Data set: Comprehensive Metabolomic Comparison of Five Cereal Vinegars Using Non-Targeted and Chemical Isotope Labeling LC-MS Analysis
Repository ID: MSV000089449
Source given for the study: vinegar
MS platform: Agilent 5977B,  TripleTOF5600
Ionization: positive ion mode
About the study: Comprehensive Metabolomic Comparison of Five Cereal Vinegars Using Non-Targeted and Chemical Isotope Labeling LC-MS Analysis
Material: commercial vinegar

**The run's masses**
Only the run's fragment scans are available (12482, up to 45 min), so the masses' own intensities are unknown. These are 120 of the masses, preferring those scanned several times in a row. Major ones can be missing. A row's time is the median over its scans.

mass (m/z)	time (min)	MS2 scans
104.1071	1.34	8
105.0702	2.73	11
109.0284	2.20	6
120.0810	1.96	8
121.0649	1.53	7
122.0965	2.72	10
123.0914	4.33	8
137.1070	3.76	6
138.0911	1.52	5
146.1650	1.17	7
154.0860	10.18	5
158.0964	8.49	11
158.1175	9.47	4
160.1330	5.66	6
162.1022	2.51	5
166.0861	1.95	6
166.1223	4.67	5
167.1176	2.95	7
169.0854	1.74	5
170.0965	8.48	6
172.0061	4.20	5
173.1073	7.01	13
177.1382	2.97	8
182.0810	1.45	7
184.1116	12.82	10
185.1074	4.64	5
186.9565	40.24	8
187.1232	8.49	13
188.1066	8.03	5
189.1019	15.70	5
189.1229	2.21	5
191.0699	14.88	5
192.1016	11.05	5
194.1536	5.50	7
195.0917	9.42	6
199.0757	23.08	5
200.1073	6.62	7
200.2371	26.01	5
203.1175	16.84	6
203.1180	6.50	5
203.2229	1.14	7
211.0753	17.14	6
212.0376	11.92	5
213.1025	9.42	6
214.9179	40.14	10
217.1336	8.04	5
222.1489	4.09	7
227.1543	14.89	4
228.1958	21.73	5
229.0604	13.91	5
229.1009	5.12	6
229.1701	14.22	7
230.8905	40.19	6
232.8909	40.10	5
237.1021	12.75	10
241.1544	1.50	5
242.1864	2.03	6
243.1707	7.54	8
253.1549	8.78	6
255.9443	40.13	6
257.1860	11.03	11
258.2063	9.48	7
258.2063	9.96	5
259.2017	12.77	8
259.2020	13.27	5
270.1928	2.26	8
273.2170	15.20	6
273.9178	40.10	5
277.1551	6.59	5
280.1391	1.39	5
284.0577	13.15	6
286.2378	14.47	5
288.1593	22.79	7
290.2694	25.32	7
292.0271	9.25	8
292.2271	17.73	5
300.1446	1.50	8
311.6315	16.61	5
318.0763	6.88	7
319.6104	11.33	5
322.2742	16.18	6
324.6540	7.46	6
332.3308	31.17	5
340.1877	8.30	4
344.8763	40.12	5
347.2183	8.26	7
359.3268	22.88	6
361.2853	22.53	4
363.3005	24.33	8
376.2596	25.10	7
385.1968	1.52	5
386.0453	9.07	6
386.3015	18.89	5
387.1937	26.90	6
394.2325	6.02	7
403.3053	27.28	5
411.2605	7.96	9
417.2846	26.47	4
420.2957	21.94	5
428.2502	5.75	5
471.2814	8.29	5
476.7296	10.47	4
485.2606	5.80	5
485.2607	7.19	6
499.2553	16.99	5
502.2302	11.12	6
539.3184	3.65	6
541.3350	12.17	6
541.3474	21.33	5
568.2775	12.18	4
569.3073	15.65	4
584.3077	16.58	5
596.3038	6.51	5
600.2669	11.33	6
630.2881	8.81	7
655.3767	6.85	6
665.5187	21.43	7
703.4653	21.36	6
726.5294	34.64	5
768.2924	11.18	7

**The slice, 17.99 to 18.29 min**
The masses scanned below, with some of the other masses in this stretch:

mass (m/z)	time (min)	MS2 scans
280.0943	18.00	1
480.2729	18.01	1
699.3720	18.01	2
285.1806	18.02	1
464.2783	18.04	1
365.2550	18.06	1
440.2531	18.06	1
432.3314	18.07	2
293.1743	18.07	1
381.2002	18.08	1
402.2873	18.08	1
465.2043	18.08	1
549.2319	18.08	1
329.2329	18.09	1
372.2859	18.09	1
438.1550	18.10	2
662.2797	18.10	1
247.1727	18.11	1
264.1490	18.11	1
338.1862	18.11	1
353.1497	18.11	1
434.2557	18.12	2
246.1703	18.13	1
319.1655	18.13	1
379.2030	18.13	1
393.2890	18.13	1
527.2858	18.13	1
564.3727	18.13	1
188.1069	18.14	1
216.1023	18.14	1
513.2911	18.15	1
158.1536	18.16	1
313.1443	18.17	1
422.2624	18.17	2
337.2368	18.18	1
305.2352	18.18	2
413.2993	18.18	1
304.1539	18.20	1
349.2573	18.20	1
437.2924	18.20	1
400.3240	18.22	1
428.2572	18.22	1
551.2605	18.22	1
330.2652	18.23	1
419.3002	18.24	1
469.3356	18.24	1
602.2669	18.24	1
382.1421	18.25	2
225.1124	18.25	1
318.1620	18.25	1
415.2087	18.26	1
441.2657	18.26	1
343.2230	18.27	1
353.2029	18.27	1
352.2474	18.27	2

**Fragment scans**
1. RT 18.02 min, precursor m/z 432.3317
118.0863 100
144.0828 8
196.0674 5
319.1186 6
Small ions: 118.0863 C5H12NO2+. Ranked ion formulas (unconfirmed): C23H46NO6+, score 0.25.

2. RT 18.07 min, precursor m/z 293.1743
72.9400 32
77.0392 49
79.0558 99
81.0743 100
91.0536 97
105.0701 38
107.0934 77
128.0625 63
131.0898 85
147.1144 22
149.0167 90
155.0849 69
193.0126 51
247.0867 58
Tentative composition C17H25O4+.

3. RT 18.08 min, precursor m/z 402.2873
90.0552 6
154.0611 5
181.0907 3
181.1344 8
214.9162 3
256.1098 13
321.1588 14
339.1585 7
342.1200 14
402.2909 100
Small ions: 154.0611 C6H8N3O2+, 90.0552 C3H8NO2+.

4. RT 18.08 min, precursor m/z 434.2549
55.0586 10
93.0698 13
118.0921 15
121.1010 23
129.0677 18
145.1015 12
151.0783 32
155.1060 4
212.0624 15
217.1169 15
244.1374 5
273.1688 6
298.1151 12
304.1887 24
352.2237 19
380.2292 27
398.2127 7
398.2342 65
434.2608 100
Mass differences fit 2 H2O to 398.2342. Small ions: 145.1015 C11H13+, 121.1010 C9H13+, 93.0698 C7H9+.

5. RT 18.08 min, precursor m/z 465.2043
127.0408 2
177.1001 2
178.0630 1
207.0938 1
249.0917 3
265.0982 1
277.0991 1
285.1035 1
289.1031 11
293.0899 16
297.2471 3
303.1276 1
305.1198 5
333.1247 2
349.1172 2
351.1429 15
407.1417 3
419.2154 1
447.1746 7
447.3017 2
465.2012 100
Ranked ion formulas (unconfirmed): C23H33N2O6S+, score 0.08.

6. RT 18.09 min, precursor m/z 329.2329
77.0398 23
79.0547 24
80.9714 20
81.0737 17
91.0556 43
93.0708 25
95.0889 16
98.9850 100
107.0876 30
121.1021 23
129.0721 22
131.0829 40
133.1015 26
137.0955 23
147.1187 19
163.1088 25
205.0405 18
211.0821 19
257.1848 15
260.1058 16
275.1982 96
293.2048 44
C18H33O5+; most likely C18H32O5 as [M+H]+. No structure assigned. Some main peaks are unassigned, so the spectrum may be mixed.

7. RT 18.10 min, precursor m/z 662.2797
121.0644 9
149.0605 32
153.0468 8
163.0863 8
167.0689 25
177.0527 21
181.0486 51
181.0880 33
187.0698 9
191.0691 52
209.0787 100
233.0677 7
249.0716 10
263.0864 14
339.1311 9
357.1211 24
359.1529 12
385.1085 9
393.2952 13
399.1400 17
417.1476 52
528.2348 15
Tentative composition C33H44NO13+.

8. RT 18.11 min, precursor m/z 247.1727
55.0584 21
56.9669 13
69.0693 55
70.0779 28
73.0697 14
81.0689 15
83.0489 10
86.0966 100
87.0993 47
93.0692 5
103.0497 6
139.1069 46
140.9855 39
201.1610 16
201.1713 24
Small ions: 69.0693 C5H9+.

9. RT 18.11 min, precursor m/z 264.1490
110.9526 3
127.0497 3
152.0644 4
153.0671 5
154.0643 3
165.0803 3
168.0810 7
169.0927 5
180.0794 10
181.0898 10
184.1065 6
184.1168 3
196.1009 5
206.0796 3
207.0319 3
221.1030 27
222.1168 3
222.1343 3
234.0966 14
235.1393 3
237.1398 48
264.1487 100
C17H18N3+; most likely C17H17N3 as [M+H]+. No structure assigned. Confidence 0.82.
Annotated peaks:
  168.0810 = C12H10N+ loss of C5H8N2
  181.0898 = C13H11N+•
  196.1009 = C13H12N2+•
  237.1398 = C16H17N2+ loss of HCN
  264.1487 = precursor

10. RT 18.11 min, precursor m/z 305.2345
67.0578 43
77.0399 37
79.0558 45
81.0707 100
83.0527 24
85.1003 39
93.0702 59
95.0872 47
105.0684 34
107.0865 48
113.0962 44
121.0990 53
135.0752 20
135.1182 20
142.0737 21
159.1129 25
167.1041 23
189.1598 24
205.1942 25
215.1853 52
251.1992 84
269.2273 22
Small ions: 93.0702 C7H9+, 85.1003 C6H13+, 81.0707 C6H9+, 77.0399 C6H5+.

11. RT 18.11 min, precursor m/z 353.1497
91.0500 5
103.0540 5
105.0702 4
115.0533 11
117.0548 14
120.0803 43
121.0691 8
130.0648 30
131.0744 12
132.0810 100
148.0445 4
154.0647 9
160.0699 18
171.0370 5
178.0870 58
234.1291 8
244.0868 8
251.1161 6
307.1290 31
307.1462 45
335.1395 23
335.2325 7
C20H21N2O4+; most likely C20H20N2O4 as [M+H]+. No structure assigned. Confidence 0.83. Likely class: Carboxylic acids and derivatives.
Annotated peaks:
  91.0500 = C2H7N2O2+
  103.0540 = C8H7+
  117.0548 = C5H9O3+
  120.0803 = C8H10N+
  130.0648 = C9H8N+
  131.0744 = C9H9N+•
  132.0810 = C9H10N+
  154.0647 = C11H8N+
  178.0870 = C10H12NO2+
  234.1291 = C17H16N+
  307.1462 = C19H19N2O2+ loss of CH2O2
  335.1395 = C20H19N2O3+ loss of H2O

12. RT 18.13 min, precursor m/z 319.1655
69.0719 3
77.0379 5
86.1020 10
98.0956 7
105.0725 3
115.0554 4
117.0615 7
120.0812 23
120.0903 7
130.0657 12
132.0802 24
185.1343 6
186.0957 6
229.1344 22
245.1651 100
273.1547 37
C17H23N2O4+; most likely C17H22N2O4 as [M+H]+. No structure assigned. Confidence 0.95. Likely class: Carboxylic acids and derivatives.
Annotated peaks:
  77.0379 = C6H5+
  98.0956 = C6H12N+
  115.0554 = C9H7+
  120.0812 = C8H10N+
  130.0657 = C9H8N+
  132.0802 = C9H10N+
  185.1343 = C14H17+
  229.1344 = C14H17N2O+ loss of C3H6O3
  245.1651 = C15H21N2O+ loss of C2H2O3

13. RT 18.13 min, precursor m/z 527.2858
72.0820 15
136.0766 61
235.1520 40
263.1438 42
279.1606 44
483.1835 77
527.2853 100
Tentative composition C28H39N4O6+. Confidence 0.55.
Annotated peaks:
  72.0820 = C4H10N+
  136.0766 = C8H10NO+
  263.1438 = C19H19O+
  527.2853 = precursor

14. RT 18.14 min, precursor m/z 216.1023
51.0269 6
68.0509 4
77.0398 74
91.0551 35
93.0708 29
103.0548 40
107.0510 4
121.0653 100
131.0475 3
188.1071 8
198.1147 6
Composition C13H14NO2+; not identified further. Confidence 1.00.
Annotated peaks:
  77.0398 = C6H5+
  91.0551 = C7H7+
  93.0708 = C7H9+
  103.0548 = C8H7+
  121.0653 = C8H9O+ loss of C5H5NO
  188.1071 = C12H14NO+ loss of CO

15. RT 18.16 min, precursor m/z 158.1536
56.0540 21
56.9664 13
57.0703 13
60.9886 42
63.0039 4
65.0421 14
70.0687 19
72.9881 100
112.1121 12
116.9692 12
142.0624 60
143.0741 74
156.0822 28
Tentative composition C9H20NO+. Some main peaks are unassigned, so the spectrum may be mixed.

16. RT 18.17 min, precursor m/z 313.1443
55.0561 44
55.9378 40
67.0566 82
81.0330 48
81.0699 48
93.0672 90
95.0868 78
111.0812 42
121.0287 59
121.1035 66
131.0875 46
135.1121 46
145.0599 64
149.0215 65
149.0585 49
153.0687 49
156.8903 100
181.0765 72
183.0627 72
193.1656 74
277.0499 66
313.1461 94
Small ions: 135.1121 C5H15N2O2+, 111.0812 C7H11O+, 95.0868 C7H11+, 81.0699 C6H9+.

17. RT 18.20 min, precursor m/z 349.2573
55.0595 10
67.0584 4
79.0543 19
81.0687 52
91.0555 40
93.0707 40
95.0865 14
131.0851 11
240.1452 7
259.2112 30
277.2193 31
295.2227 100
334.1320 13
Small ions: 95.0865 C7H11+, 93.0707 C7H9+, 91.0555 C7H7+, 79.0543 C6H7+.

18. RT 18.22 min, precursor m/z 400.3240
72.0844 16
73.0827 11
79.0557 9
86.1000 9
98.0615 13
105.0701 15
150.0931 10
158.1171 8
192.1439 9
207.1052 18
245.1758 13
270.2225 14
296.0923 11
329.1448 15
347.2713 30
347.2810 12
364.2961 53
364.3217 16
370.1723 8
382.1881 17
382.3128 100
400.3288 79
Mass differences fit H2O to 382.3128. Small ions: 105.0701 C8H9+, 98.0615 C5H8NO+.

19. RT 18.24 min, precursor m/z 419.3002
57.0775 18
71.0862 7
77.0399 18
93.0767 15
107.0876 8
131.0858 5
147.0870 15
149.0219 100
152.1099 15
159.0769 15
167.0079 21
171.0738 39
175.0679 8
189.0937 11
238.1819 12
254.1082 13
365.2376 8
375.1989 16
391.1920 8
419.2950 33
Small ions: 77.0399 C6H5+, 71.0862 C5H11+.

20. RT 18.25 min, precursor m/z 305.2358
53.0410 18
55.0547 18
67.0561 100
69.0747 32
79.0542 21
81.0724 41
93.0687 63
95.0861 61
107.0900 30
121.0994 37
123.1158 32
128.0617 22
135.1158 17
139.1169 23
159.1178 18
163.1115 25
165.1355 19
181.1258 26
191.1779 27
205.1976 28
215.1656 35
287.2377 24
Small ions: 95.0861 C7H11+, 79.0542 C6H7+, 55.0547 C4H7+.

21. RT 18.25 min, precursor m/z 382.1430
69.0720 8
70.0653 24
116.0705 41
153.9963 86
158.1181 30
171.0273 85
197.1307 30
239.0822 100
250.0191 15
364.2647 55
Small ions: 116.0705 C5H10NO2+, 70.0653 C4H8N+. Ranked ion formulas (unconfirmed): C17H24N3O5S+, score 0.22.

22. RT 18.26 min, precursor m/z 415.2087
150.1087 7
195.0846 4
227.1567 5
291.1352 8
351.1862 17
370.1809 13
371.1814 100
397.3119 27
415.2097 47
Tentative composition C22H32NaO6+. Confidence 0.70.
Annotated peaks:
  371.1814 = C20H28NaO5+ loss of C2H4O
  415.2097 = precursor

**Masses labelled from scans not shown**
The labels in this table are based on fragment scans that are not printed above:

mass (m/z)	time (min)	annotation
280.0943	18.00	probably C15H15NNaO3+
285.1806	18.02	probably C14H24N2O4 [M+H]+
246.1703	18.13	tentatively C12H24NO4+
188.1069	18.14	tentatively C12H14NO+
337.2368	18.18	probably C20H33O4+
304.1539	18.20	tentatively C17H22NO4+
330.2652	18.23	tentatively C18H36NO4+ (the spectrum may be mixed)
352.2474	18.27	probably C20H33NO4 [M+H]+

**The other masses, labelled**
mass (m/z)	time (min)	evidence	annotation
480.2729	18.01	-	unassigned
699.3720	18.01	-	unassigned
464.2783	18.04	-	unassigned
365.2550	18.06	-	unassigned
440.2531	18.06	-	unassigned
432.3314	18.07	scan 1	unassigned
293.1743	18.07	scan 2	tentatively C17H25O4+
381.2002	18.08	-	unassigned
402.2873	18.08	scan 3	unassigned
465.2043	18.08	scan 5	unassigned
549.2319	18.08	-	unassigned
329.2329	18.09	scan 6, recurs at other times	probably C18H32O5 [M+H]+ (the spectrum may be mixed) (perhaps background, or a peak's tail)
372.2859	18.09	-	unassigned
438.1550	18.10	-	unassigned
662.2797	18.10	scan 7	tentatively C33H44NO13+
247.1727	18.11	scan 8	unassigned
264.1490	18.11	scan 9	probably C17H17N3 [M+H]+
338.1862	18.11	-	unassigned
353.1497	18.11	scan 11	probably C20H20N2O4 [M+H]+
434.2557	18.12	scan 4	unassigned
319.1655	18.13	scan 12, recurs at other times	probably C17H22N2O4 [M+H]+ (perhaps background, or a peak's tail)
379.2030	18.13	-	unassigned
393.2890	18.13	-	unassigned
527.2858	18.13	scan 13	tentatively C28H39N4O6+
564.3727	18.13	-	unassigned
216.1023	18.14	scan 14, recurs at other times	C13H14NO2+ (perhaps background, or a peak's tail)
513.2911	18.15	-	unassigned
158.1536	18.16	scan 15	tentatively C9H20NO+ (the spectrum may be mixed)
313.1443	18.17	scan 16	unassigned
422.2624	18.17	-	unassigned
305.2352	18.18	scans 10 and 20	unassigned
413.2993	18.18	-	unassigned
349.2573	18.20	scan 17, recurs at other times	unassigned (perhaps background, or a peak's tail)
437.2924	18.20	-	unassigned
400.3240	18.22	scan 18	unassigned
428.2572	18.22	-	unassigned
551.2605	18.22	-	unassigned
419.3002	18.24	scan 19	unassigned
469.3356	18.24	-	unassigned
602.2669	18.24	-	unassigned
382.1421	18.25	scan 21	unassigned
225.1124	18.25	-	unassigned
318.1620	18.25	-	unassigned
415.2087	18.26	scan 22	tentatively C22H32NaO6+
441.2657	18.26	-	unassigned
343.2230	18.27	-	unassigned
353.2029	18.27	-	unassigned